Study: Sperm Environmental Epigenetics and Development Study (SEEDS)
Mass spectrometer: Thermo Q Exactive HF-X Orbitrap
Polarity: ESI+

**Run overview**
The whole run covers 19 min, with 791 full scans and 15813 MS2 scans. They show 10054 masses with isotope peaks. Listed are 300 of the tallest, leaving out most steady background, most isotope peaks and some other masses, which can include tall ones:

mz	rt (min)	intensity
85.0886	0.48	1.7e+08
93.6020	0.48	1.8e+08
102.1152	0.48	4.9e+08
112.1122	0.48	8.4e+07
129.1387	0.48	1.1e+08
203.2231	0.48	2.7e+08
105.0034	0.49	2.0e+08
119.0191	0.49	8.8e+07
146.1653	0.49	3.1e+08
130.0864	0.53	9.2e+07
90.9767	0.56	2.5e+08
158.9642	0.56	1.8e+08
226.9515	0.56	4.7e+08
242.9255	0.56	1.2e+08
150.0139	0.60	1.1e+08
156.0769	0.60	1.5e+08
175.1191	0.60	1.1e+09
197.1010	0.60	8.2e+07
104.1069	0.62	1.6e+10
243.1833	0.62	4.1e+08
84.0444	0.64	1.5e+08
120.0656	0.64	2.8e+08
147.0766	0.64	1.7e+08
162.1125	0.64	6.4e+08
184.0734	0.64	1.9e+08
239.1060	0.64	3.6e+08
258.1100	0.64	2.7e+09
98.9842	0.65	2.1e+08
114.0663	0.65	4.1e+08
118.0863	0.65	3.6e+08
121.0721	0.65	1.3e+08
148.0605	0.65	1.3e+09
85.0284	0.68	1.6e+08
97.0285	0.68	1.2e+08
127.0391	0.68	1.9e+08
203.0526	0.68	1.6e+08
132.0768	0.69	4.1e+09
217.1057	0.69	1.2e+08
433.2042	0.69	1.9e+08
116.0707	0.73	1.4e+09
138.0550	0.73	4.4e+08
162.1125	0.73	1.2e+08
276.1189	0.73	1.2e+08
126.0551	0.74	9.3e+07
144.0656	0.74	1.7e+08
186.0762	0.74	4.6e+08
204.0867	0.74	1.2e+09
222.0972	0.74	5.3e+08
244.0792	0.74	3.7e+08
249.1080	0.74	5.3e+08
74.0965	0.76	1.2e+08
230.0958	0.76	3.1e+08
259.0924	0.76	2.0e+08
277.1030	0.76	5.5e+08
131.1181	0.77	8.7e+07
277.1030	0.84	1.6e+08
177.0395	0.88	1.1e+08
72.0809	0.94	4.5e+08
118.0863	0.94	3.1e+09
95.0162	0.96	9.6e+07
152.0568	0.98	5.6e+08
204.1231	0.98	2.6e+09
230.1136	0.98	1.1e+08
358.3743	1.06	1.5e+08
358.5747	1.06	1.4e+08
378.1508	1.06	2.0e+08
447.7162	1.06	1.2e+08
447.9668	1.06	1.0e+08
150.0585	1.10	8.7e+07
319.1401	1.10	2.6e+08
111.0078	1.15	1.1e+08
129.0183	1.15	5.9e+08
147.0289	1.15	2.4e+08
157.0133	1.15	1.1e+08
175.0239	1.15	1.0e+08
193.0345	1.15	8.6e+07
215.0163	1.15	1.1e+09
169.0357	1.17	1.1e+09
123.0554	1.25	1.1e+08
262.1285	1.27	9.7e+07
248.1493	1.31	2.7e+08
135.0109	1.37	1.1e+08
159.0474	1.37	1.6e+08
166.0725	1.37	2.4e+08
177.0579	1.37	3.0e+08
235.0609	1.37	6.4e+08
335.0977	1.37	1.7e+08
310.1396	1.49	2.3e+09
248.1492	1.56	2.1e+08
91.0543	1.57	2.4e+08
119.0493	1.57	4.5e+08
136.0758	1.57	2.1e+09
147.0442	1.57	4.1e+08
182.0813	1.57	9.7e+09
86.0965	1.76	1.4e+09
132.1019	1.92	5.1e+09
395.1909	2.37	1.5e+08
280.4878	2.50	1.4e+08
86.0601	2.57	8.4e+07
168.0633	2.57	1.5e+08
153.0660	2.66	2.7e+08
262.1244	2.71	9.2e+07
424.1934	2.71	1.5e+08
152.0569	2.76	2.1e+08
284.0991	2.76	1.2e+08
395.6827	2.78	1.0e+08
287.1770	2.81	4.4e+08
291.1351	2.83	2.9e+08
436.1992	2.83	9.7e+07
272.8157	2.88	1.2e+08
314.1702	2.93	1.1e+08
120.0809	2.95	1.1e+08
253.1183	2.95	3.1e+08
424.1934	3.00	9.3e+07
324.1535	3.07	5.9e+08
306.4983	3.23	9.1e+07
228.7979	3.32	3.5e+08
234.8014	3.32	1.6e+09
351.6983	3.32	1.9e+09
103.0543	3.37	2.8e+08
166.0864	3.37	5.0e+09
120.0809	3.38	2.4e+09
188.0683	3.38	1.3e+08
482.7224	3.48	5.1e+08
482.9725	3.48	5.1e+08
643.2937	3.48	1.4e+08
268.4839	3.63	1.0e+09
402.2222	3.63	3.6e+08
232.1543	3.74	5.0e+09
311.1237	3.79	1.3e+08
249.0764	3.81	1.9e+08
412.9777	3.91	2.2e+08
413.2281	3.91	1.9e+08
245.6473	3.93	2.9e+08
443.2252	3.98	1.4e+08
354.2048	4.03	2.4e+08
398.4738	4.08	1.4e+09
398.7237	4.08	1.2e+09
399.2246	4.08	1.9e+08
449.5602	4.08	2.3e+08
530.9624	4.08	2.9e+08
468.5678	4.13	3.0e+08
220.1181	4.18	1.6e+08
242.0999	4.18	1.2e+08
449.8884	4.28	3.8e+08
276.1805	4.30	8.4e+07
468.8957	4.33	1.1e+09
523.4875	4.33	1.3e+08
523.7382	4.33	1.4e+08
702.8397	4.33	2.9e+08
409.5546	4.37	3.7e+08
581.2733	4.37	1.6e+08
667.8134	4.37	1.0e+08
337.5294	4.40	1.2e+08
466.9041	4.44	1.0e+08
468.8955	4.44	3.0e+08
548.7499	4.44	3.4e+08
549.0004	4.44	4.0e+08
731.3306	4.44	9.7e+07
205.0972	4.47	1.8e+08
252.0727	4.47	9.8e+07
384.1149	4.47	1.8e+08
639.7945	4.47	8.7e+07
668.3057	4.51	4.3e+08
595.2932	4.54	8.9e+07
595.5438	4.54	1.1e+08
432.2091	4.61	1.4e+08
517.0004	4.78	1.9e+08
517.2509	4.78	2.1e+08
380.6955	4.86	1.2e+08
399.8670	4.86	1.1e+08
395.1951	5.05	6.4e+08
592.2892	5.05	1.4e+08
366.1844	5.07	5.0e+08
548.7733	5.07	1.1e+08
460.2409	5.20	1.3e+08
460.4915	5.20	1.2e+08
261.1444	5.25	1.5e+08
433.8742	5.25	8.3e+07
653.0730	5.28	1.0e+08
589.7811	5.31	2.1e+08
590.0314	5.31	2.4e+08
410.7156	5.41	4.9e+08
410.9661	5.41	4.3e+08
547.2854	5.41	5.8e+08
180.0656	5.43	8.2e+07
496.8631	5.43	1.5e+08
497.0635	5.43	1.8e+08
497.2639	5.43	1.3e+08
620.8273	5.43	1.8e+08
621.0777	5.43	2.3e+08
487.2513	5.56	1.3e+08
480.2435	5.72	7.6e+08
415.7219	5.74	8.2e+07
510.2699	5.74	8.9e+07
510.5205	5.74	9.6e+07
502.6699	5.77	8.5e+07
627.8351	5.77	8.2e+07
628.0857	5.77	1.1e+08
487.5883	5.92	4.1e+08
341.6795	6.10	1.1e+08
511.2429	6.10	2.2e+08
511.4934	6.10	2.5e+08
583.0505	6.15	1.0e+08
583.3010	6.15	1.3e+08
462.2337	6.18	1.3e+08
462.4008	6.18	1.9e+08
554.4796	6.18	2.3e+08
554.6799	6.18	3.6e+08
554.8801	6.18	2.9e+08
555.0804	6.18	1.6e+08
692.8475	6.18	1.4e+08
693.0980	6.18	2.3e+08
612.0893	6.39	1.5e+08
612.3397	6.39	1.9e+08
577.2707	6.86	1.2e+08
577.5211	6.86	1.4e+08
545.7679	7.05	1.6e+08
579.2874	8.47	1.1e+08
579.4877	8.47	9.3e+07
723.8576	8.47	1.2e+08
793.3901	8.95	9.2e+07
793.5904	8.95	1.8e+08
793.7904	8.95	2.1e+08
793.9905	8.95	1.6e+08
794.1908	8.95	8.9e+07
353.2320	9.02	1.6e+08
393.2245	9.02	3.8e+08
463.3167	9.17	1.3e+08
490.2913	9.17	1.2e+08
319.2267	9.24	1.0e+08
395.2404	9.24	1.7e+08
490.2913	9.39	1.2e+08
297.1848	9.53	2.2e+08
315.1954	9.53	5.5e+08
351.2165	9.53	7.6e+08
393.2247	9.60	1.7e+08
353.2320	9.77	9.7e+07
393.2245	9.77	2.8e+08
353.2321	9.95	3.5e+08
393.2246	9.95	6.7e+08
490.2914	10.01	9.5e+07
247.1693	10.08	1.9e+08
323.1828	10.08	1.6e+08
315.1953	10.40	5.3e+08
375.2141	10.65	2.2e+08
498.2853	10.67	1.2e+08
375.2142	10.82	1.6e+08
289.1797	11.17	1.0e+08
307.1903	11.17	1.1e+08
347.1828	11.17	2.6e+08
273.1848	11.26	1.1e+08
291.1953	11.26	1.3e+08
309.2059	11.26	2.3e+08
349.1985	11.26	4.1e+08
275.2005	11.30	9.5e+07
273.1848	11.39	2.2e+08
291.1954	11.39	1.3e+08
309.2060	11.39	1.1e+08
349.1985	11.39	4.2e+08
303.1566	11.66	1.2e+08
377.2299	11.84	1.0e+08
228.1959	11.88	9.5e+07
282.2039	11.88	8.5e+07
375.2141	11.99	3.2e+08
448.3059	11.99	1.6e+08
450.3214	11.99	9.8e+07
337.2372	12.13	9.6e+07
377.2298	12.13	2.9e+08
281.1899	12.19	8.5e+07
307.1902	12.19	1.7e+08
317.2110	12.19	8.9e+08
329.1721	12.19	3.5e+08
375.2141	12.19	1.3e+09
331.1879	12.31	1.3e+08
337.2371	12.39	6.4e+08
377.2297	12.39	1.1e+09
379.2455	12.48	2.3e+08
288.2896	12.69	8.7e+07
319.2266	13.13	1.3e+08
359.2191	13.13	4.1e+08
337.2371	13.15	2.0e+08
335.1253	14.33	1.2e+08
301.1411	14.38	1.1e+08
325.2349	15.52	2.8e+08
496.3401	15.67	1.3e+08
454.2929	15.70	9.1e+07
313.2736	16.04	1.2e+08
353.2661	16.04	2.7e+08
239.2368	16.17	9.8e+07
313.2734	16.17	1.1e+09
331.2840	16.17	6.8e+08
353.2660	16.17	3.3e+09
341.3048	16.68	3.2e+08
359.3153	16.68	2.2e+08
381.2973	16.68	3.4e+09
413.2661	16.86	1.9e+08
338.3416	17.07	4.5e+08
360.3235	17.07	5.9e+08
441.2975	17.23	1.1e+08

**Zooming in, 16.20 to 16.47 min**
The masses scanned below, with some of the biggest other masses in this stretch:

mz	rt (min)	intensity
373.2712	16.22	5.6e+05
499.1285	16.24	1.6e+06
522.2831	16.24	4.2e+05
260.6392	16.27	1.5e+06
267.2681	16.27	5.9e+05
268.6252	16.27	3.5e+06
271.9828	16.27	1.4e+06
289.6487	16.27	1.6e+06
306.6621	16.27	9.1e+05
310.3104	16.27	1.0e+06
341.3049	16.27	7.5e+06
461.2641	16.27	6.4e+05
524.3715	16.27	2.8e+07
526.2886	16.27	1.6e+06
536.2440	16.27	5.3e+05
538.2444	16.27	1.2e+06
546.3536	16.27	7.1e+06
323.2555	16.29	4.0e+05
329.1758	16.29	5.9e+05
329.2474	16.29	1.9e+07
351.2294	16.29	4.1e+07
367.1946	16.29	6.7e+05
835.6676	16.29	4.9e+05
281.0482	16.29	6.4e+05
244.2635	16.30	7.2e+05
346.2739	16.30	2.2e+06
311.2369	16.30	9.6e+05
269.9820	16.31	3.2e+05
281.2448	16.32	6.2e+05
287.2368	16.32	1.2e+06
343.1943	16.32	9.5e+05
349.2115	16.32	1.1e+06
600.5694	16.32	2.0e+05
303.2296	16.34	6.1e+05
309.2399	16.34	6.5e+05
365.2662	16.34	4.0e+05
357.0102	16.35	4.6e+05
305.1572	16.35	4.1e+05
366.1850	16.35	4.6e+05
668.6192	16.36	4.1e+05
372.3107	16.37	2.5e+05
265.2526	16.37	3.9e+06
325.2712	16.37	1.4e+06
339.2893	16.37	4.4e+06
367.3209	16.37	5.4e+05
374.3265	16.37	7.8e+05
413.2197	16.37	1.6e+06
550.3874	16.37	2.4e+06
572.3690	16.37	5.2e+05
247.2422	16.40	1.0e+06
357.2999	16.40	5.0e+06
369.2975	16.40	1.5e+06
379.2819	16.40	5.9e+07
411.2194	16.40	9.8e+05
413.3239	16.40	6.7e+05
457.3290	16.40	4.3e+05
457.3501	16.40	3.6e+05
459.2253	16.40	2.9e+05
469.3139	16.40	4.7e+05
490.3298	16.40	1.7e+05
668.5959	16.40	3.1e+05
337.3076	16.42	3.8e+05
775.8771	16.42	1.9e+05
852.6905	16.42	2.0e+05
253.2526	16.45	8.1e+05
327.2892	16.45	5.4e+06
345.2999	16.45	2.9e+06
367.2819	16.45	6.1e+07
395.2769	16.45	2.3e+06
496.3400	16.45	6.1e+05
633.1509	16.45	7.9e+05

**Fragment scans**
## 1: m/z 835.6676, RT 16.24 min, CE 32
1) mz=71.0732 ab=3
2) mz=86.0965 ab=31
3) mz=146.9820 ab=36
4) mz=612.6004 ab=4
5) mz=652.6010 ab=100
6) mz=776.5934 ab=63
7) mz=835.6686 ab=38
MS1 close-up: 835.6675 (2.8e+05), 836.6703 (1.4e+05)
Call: [M+Na]+ of SM 42:2;O2, C47H93N2O6P.
Peaks: m/z 835.6686 precursor | m/z 776.5934 C44H84NNaO6P+ (C3H9N lost) | m/z 652.6010 C42H79NNaO2+ | m/z 146.9820 C2H5NaO4P+ | m/z 86.0965 C5H12N+

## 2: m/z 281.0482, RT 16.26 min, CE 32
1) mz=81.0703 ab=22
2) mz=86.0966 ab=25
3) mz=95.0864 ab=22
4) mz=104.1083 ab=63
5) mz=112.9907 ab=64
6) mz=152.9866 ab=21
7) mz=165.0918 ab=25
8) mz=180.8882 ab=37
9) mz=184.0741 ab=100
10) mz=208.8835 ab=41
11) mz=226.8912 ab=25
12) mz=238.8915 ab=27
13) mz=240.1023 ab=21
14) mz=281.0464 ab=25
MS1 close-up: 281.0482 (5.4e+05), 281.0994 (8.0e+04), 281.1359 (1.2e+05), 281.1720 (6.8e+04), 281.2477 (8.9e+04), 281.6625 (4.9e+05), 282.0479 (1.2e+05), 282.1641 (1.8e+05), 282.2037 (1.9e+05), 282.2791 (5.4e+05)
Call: Likely inorganic or metal-containing ion. A better scan would help confirm this. The spectrum may be mixed.

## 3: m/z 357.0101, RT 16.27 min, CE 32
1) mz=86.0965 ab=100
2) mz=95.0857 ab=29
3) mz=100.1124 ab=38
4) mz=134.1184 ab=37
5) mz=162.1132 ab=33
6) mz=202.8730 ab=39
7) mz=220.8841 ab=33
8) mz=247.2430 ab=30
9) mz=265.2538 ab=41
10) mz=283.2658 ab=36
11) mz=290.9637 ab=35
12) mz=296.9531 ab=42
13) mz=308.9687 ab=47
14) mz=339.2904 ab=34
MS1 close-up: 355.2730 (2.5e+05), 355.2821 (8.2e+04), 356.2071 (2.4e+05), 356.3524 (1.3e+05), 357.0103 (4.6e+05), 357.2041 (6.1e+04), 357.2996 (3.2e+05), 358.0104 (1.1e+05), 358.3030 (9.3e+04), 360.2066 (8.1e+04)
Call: Likely inorganic or metal-containing ion. A better scan would help confirm this. The spectrum may be mixed.

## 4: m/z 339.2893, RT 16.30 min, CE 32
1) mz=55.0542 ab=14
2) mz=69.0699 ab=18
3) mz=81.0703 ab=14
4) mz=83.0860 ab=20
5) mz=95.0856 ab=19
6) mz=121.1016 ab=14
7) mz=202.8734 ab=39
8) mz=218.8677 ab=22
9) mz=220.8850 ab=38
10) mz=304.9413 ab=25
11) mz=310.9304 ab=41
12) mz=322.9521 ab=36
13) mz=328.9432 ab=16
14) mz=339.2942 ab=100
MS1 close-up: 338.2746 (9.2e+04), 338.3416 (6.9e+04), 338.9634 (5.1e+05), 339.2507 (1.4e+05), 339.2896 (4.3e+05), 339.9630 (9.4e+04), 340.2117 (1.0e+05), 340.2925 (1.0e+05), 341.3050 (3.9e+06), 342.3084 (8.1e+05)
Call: By mass alone: 121.1016 C9H13+, 95.0856 C7H11+, 83.0860 C6H11+, 81.0703 C6H9+, 69.0699 C5H9+, 55.0542 C4H7+. The spectrum may be mixed.

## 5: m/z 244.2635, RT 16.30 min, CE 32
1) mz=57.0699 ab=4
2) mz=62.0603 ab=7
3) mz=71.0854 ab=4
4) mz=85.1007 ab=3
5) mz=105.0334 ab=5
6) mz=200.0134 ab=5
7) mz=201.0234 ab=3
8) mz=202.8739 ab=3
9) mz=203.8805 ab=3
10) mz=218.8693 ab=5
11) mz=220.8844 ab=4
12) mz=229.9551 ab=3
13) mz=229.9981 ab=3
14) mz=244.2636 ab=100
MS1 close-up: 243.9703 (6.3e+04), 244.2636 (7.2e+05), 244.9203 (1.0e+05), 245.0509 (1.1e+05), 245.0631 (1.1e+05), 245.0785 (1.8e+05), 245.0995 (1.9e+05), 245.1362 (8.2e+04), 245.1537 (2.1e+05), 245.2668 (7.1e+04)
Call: C15H34NO+; most likely C15H33NO as [M+H]+. No structure assigned.

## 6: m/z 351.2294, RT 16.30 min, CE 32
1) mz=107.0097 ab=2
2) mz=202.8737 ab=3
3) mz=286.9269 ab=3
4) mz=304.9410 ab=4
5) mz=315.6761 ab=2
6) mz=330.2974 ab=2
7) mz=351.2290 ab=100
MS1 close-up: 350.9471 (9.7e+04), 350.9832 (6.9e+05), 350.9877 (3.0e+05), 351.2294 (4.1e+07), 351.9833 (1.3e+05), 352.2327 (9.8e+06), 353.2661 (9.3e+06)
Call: Composition C22H32NaO2+; not identified further. This ion alone may not settle the call.

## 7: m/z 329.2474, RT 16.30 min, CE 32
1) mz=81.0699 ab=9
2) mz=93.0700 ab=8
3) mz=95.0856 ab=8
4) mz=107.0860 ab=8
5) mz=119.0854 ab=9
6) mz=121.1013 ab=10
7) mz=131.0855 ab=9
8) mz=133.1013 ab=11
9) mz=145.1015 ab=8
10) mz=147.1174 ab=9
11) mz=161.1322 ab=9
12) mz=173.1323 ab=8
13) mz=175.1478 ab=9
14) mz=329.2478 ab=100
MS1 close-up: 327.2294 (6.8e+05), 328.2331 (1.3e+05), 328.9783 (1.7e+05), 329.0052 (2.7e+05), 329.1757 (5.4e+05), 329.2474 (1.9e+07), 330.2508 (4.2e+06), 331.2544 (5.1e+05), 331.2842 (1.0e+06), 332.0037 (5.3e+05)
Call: Composition C22H33O2+; not identified further. Class: Fatty Acyls.
Peaks: m/z 329.2478 precursor | m/z 175.1478 C13H19+ | m/z 173.1323 C13H17+ | m/z 161.1322 C12H17+ | m/z 147.1174 C11H15+ | m/z 145.1015 C11H13+ | m/z 133.1013 C10H13+ | m/z 131.0855 C10H11+ | m/z 121.1013 C9H13+ | m/z 119.0854 C9H11+ | m/z 107.0860 C8H11+ | m/z 95.0856 C7H11+ | m/z 93.0700 C7H9+ | m/z 81.0699 C6H9+

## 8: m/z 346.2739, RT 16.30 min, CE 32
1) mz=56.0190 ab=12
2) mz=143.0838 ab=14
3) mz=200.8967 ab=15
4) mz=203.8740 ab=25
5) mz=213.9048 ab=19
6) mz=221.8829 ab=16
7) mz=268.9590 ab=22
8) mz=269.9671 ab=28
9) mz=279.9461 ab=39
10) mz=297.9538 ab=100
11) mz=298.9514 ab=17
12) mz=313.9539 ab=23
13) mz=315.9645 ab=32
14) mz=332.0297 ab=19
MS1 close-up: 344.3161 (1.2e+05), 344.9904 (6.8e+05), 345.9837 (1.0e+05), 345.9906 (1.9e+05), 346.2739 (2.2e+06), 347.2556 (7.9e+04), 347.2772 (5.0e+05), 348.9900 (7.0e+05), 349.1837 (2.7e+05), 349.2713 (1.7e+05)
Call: Tentative composition C22H36NO2+. A better scan would help confirm this. Much of the strong signal is not assigned to this ion.

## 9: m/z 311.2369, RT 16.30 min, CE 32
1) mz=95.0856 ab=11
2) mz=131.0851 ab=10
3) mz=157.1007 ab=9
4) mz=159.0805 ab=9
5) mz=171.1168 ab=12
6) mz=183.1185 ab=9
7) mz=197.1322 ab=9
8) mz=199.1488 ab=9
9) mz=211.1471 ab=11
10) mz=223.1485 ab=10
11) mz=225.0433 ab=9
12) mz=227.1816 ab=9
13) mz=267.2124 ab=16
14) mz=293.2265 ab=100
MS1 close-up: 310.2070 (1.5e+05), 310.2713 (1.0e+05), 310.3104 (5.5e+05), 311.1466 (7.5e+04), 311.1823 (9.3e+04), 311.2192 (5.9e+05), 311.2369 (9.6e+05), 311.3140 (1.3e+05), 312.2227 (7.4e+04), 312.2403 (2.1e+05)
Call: Tentative formulas, best first: C22H31O+, score 0.96. Assuming C22H31O+: peaks explained: 293.2265 C22H29+, 223.1485 C17H19+, 199.1488 C15H19+, 197.1322 C15H17+, 171.1168 C13H15+, 159.0805 C11H11O+, 157.1007 C12H13+, 131.0851 C10H11+, 95.0856 C7H11+. Precursor loses H2O to 293.2265. The spectrum may be mixed.

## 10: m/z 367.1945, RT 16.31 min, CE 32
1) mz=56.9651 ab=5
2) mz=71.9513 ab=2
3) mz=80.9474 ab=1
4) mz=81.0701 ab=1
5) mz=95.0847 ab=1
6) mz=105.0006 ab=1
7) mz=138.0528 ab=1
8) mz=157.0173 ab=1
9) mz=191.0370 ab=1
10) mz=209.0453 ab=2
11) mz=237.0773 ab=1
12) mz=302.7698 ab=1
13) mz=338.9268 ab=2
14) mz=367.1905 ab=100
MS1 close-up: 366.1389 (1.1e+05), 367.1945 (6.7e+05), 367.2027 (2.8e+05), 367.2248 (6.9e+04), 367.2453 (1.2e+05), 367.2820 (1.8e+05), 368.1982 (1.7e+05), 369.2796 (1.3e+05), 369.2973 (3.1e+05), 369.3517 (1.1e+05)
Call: By mass alone: 81.0701 C6H9+.

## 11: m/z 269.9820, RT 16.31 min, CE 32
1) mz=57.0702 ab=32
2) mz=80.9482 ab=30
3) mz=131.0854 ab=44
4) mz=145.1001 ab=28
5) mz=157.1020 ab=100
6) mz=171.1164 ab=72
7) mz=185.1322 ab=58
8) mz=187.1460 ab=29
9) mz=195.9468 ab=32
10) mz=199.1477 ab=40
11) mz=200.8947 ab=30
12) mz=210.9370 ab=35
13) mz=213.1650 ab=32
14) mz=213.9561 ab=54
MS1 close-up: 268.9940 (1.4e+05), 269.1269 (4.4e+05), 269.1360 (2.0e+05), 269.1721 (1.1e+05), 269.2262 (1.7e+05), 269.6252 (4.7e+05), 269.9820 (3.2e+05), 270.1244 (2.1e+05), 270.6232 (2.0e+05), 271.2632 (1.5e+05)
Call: Likely inorganic or metal-containing ion. A better scan would help confirm this. The spectrum may be mixed.

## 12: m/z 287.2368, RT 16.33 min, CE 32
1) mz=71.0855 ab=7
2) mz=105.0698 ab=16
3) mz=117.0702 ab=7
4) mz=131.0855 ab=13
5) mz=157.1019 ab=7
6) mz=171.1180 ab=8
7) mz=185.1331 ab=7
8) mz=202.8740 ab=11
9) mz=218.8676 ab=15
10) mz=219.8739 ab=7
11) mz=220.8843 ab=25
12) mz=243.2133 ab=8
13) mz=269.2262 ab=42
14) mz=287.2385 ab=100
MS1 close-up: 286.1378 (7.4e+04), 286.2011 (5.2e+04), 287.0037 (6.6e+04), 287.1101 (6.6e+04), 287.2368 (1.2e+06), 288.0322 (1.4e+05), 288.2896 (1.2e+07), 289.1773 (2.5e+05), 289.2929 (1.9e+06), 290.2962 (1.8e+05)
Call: Composition C20H31O+; not identified further.
Peaks: m/z 287.2385 precursor | m/z 269.2262 C20H29+ (H2O lost) | m/z 185.1331 C14H17+ | m/z 171.1180 C13H15+ | m/z 157.1019 C12H13+ | m/z 131.0855 C10H11+ | m/z 117.0702 C9H9+ | m/z 105.0698 C8H9+ | m/z 71.0855 C5H11+

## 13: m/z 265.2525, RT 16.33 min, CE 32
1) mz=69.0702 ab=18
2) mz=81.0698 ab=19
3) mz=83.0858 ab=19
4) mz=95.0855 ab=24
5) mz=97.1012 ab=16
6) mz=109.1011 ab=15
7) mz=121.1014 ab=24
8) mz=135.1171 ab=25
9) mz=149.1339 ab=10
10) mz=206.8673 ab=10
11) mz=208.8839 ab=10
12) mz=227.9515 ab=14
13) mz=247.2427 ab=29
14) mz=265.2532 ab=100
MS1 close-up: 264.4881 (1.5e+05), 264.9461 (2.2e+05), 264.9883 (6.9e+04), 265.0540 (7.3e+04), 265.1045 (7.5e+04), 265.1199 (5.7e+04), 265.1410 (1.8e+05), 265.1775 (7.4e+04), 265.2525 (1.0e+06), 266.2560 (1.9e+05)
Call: Composition C18H33O+; not identified further. Class: Fatty Acyls.
Peaks: m/z 265.2532 precursor | m/z 247.2427 C18H31+ (H2O lost) | m/z 135.1171 C10H15+ | m/z 121.1014 C9H13+ | m/z 109.1011 C8H13+ | m/z 97.1012 C7H13+ | m/z 95.0855 C7H11+ | m/z 83.0858 C6H11+ | m/z 81.0698 C6H9+ | m/z 69.0702 C5H9+

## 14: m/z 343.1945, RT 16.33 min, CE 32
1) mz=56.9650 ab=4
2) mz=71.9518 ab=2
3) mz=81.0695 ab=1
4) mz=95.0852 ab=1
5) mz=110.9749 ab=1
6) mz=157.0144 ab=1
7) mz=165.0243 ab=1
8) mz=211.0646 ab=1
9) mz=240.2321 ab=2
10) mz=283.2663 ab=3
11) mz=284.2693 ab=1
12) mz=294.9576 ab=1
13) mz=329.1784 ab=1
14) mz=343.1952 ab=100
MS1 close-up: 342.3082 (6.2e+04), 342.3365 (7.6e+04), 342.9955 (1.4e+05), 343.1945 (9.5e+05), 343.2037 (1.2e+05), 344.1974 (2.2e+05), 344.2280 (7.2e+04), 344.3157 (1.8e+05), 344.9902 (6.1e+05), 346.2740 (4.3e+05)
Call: By mass alone: 95.0852 C7H11+, 81.0695 C6H9+.

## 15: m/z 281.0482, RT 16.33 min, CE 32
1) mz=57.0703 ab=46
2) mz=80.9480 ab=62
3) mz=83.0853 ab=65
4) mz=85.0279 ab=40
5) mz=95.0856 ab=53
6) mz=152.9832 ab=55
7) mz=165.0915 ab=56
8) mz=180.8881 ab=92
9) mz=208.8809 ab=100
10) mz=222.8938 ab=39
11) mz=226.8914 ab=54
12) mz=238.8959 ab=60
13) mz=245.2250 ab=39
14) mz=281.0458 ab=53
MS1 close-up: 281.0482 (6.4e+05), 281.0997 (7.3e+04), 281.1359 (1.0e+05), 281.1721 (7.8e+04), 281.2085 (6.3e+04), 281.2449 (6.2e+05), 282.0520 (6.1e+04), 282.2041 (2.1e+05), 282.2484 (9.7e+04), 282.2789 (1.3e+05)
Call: Likely inorganic or metal-containing ion. A better scan would help confirm this. The spectrum may be mixed.

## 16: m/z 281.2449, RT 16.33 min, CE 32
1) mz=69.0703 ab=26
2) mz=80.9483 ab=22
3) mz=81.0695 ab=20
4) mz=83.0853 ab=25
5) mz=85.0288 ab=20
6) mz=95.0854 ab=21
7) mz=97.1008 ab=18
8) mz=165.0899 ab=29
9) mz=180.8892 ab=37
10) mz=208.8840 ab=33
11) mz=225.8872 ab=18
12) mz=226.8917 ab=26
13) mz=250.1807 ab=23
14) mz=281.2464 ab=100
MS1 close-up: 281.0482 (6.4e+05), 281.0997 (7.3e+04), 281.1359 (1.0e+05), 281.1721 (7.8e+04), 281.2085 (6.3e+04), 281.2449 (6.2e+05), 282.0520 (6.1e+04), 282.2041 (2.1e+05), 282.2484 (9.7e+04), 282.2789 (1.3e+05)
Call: Tentative composition C18H33O2+. The spectrum may be mixed.

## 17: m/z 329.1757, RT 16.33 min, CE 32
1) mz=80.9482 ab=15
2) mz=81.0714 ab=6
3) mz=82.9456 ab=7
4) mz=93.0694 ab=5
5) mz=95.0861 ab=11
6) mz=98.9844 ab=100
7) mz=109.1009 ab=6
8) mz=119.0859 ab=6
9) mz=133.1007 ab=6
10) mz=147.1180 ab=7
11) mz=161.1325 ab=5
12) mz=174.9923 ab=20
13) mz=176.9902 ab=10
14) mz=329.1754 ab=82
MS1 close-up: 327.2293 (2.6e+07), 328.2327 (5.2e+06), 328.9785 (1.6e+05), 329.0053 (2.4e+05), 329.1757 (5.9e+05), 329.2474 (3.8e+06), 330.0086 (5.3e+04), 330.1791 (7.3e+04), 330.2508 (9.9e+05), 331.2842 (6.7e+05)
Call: By mass alone: 161.1325 C12H17+, 119.0859 C9H11+, 109.1009 C8H13+, 95.0861 C7H11+, 93.0694 C7H9+. The spectrum may be mixed.

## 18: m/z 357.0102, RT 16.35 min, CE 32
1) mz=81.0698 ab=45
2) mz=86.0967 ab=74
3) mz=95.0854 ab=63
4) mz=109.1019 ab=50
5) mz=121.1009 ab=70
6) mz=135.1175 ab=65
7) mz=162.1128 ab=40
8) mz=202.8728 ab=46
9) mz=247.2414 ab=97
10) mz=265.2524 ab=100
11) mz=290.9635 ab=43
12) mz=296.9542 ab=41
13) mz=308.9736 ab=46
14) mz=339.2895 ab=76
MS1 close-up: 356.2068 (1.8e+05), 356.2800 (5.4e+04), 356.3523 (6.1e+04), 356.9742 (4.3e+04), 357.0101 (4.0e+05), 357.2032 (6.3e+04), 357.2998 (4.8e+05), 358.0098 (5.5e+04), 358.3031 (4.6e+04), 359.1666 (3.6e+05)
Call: Likely inorganic or metal-containing ion. A better scan would help confirm this. The spectrum may be mixed.

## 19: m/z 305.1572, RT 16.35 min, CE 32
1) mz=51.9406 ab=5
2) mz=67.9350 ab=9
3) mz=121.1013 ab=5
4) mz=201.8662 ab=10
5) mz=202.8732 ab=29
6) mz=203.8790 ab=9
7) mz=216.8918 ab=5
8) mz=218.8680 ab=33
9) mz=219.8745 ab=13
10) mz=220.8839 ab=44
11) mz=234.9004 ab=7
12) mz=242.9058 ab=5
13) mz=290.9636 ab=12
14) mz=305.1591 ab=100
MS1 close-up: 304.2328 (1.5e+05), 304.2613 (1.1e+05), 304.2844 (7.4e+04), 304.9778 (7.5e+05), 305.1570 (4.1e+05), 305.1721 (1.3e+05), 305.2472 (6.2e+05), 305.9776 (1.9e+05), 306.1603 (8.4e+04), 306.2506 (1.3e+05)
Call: By mass alone: 121.1013 C9H13+. The spectrum may be mixed.

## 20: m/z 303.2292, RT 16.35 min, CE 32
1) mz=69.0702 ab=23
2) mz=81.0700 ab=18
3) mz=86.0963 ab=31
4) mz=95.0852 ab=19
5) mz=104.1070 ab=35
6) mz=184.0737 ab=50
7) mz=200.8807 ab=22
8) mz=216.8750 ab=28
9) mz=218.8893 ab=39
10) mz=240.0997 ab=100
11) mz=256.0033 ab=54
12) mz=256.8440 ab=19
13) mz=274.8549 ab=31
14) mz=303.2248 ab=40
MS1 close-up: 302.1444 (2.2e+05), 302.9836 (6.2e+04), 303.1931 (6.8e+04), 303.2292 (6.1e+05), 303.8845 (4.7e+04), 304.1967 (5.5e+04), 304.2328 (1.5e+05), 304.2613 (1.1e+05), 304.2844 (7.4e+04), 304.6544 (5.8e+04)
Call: By mass alone: 104.1070 C5H14NO+, 95.0852 C7H11+, 86.0963 C5H12N+, 81.0700 C6H9+, 69.0702 C5H9+.

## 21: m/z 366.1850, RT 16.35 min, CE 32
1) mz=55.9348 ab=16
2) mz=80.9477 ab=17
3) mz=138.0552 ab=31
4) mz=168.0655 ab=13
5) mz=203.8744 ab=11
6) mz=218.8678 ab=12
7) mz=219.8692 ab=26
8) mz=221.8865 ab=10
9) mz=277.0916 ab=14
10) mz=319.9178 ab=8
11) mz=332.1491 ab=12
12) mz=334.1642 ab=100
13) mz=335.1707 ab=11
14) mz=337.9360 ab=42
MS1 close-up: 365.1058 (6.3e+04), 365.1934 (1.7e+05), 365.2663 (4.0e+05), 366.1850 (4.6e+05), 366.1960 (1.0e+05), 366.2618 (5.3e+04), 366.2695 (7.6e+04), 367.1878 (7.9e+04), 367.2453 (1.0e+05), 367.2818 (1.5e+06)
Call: Likely iron adduct ion: FeC14H35N4OCl+. A better scan would help confirm this.

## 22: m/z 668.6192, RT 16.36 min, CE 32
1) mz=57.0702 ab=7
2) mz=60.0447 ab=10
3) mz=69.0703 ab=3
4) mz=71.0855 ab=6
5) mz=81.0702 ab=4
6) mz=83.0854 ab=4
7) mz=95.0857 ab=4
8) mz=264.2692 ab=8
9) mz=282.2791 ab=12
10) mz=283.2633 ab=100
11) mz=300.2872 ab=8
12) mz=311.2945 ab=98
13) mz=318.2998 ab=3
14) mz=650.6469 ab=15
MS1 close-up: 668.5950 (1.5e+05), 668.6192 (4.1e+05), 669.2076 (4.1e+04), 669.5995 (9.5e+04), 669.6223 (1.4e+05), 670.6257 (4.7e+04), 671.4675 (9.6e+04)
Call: Tentative composition C41H82NO5+.
Peaks: m/z 311.2945 C20H39O2+ | m/z 283.2633 C18H35O2+ | m/z 282.2791 C18H36NO+ | m/z 264.2692 C18H34N+ | m/z 95.0857 C7H11+ | m/z 71.0855 C5H11+ | m/z 57.0702 C4H9+

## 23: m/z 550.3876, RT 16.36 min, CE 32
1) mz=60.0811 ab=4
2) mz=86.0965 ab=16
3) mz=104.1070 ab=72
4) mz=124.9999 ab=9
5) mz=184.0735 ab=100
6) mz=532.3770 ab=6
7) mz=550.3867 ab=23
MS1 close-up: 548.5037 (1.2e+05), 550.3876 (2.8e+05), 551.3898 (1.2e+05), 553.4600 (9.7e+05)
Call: Level 3: LPC 20:1 | C28H56NO7P | [M+H]+.
Peaks: m/z 550.3867 precursor | m/z 532.3770 C28H55NO6P+ (H2O lost) | m/z 184.0735 C5H15NO4P+ | m/z 124.9999 C2H6O4P+ | m/z 104.1070 C5H14NO+ | m/z 86.0965 C5H12N+ | m/z 60.0811 C3H10N+

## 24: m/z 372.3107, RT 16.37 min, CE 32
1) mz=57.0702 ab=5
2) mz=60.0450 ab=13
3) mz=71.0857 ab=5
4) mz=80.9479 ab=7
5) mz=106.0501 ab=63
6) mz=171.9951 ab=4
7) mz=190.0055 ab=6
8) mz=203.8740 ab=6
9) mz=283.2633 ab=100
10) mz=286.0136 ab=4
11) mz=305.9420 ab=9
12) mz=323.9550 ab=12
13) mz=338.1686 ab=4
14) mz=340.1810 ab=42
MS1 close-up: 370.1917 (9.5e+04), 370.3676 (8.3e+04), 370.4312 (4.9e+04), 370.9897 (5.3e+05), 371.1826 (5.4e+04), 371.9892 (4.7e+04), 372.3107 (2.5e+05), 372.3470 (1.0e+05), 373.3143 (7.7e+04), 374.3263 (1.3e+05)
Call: Composition C21H42NO4+; not identified further. Class: Carboxylic acids and derivatives.
Peaks: m/z 283.2633 C18H35O2+ (C3H7NO2 lost) | m/z 106.0501 C3H8NO3+ | m/z 71.0857 C5H11+ | m/z 60.0450 C2H6NO+ | m/z 57.0702 C4H9+

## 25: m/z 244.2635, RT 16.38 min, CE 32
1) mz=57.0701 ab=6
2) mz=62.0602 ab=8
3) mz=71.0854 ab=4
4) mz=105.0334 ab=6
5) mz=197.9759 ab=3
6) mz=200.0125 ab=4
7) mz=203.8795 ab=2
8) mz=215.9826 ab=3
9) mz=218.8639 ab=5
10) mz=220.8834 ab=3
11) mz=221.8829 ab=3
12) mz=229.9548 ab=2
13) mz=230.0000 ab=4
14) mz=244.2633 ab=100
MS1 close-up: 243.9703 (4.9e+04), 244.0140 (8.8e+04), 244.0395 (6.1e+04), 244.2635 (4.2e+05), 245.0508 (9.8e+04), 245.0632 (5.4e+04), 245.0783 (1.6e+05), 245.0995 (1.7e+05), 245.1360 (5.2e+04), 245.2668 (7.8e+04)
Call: C15H34NO+; most likely C15H33NO as [M+H]+. No structure assigned.

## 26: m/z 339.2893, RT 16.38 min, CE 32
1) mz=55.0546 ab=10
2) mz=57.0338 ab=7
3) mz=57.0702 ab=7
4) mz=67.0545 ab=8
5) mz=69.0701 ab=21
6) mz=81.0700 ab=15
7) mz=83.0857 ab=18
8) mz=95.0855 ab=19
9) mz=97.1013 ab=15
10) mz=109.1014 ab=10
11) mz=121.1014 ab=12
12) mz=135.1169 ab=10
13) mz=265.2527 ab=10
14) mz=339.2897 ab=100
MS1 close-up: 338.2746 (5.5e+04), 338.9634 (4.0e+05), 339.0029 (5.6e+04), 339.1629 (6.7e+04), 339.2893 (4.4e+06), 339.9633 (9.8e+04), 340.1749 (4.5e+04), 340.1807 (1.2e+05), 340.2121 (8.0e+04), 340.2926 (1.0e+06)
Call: Composition C21H39O3+; not identified further. Class: Glycerolipids. Possibly formed in the source.
Peaks: m/z 339.2897 precursor | m/z 265.2527 C18H33O+ (C3H6O2 lost) | m/z 135.1169 C10H15+ | m/z 121.1014 C9H13+ | m/z 109.1014 C8H13+ | m/z 97.1013 C7H13+ | m/z 95.0855 C7H11+ | m/z 83.0857 C6H11+ | m/z 81.0700 C6H9+ | m/z 69.0701 C5H9+ | m/z 67.0545 C5H7+ | m/z 57.0702 C4H9+ | m/z 57.0338 C3H5O+ | m/z 55.0546 C4H7+

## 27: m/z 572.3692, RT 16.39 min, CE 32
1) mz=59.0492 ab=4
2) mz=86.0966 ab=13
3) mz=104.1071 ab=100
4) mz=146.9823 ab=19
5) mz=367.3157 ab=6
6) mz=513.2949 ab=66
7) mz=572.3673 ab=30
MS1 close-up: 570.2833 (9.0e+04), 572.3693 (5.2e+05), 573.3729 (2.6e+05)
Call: Comes out with scan 23, and the two masses fit one molecule, C28H56NO7P, as [M+H]+ there and [M+Na]+ here. That would make the ion C28H56NNaO7P+.
Peaks: m/z 572.3673 precursor | m/z 513.2949 C25H47NaO7P+ (C3H9N lost) | m/z 146.9823 C2H5NaO4P+ | m/z 104.1071 C5H14NO+ | m/z 86.0966 C5H12N+

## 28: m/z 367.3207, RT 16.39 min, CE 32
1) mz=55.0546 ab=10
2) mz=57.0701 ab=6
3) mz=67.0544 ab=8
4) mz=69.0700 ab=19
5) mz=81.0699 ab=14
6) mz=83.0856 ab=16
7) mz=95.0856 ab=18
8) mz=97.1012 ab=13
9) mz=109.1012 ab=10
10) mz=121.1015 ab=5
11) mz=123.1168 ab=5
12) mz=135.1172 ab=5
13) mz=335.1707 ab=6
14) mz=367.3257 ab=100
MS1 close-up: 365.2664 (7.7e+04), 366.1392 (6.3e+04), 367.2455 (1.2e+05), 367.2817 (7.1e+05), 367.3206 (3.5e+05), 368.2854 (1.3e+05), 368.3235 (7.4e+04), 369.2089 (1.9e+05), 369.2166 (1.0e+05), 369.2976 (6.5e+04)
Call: Tentative formulas, best first: C23H43O3+, score 0.97. Assuming C23H43O3+: assigned product ions: 135.1172 C10H15+, 123.1168 C9H15+, 121.1015 C9H13+, 109.1012 C8H13+, 97.1012 C7H13+, 95.0856 C7H11+, 83.0856 C6H11+, 81.0699 C6H9+, 69.0700 C5H9+, 67.0544 C5H7+, 57.0701 C4H9+, 55.0546 C4H7+. The spectrum may be mixed.

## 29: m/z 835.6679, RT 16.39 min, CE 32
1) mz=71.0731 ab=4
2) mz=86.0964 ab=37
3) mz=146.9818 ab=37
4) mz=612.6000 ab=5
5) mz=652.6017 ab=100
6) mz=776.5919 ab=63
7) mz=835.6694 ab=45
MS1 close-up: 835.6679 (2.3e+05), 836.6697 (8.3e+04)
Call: [M+Na]+ of SM 42:2;O2, C47H93N2O6P.
Peaks: m/z 835.6694 precursor | m/z 776.5919 C44H84NNaO6P+ (C3H9N lost) | m/z 146.9818 C2H5NaO4P+ | m/z 86.0964 C5H12N+

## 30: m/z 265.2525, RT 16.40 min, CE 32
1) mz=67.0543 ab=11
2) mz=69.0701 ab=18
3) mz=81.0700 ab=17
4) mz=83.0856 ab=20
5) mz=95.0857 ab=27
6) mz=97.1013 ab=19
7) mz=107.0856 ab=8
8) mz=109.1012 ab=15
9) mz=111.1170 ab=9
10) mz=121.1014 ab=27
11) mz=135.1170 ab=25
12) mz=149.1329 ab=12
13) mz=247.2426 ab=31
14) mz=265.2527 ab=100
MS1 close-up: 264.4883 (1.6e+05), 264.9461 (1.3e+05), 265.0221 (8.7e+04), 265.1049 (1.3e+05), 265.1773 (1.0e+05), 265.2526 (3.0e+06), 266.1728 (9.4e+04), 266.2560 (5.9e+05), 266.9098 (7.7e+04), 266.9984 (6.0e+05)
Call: Comes out with scan 26, whose fragments include this mass, so it may be a piece formed before the scan. Going by this scan only: Composition C18H33O+; not identified further. Class: Fatty Acyls. Possibly formed in the source.
Peaks: m/z 265.2527 precursor | m/z 247.2426 C18H31+ (H2O lost) | m/z 149.1329 C11H17+ | m/z 135.1170 C10H15+ | m/z 121.1014 C9H13+ | m/z 111.1170 C8H15+ | m/z 109.1012 C8H13+ | m/z 107.0856 C8H11+ | m/z 97.1013 C7H13+ | m/z 95.0857 C7H11+ | m/z 83.0856 C6H11+ | m/z 81.0700 C6H9+ | m/z 69.0701 C5H9+ | m/z 67.0543 C5H7+

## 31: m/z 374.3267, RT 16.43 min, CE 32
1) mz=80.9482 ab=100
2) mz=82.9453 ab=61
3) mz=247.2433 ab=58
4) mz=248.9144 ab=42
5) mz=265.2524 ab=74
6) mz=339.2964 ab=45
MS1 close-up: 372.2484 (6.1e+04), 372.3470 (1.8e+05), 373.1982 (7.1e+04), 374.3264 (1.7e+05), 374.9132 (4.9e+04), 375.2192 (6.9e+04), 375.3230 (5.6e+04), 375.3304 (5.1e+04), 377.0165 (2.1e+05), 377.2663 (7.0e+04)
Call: Composition C21H44NO4+; not identified further. Much of the strong signal is not assigned to this ion.

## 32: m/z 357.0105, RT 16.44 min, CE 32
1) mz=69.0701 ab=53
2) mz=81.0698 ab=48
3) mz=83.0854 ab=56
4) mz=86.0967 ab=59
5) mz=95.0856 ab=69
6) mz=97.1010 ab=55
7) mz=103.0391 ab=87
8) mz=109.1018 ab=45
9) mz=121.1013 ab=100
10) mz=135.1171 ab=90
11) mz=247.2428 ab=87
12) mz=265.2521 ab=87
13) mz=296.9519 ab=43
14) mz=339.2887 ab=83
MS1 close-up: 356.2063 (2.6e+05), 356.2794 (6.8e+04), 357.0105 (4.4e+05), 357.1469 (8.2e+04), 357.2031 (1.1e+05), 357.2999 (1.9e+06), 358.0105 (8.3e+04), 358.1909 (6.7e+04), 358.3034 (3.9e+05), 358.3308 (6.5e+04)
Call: Likely inorganic or metal-containing ion. A better scan would help confirm this. The spectrum may be mixed.

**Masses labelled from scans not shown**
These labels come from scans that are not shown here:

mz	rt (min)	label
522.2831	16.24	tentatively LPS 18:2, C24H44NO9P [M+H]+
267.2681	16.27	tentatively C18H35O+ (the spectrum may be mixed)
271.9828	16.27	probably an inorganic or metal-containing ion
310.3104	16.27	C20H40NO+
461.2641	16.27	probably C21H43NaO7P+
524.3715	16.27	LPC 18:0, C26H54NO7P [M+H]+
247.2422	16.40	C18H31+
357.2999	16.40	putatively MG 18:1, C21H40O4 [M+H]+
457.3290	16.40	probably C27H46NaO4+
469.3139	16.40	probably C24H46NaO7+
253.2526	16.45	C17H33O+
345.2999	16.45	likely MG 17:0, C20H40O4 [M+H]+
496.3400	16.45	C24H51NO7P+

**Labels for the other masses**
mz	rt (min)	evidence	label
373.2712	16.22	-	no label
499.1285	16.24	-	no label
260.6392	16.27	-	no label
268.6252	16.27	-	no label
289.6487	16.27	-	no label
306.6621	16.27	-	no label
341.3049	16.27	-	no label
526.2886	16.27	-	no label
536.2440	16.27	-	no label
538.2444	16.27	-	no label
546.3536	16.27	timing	probably [M+Na]+ of the molecule that gives 524.3715 (LPC 18:0)
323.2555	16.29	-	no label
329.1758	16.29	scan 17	no label
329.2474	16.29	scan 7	C22H33O2+
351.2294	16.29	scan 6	probably C22H32NaO2+
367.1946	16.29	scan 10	no label
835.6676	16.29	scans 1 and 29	SM 42:2;O2, C47H93N2O6P [M+Na]+
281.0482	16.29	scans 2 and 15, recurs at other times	probably an inorganic or metal-containing ion (perhaps background, or a peak's tail)
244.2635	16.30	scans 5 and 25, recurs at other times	probably C15H33NO [M+H]+ (perhaps background, or a peak's tail)
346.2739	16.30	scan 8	tentatively C22H36NO2+ (the spectrum may be mixed)
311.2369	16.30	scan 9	no label
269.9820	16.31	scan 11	probably an inorganic or metal-containing ion
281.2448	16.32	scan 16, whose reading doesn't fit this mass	no label
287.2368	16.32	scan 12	C20H31O+
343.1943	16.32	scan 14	no label
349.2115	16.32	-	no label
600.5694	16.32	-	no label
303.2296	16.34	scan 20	no label
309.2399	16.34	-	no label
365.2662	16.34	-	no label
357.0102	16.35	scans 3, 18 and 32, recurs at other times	probably an inorganic or metal-containing ion (perhaps background, or a peak's tail)
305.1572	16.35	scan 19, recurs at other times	no label (perhaps background, or a peak's tail)
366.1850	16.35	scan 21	probably an iron adduct ion
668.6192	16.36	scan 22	tentatively C41H82NO5+
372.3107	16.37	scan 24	C21H42NO4+
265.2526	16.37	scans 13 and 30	C18H33O+
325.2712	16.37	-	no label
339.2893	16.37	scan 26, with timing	probably [M+H-H2O]+ of the molecule that gives 357.2999 (putatively MG 18:1)
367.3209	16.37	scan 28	no label
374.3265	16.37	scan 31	probably C21H44NO4+ (the spectrum may be mixed)
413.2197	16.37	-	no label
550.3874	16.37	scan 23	LPC 20:1, C28H56NO7P [M+H]+
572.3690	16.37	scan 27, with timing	probably [M+Na]+ of the molecule that gives 550.3874 (LPC 20:1)
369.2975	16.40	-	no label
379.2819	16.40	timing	probably [M+Na]+ of the molecule that gives 357.2999 (putatively MG 18:1)
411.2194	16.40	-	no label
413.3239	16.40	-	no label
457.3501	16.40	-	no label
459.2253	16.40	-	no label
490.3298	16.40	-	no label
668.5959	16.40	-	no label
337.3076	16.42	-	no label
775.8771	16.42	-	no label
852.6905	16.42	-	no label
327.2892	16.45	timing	probably [M+H-H2O]+ of the molecule that gives 345.2999 (likely MG 17:0)
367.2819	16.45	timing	probably [M+Na]+ of the molecule that gives 345.2999 (likely MG 17:0)
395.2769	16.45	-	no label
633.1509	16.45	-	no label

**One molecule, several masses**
- At 16.27 min, 2 masses probably come from one molecule, LPC 18:0 (C26H54NO7P): 524.3715 [M+H]+ and 546.3536 [M+Na]+.
- At 16.37 min, 2 masses probably come from one molecule, LPC 20:1 (C28H56NO7P): 550.3874 [M+H]+ and 572.3690 [M+Na]+.
- At 16.40 min, 3 masses probably come from one molecule, putatively MG 18:1 (C21H40O4): 357.2999 [M+H]+, 379.2819 [M+Na]+ and 339.2893 [M+H-H2O]+.
- At 16.45 min, 3 masses probably come from one molecule, likely MG 17:0 (C20H40O4): 345.2999 [M+H]+, 367.2819 [M+Na]+ and 327.2892 [M+H-H2O]+.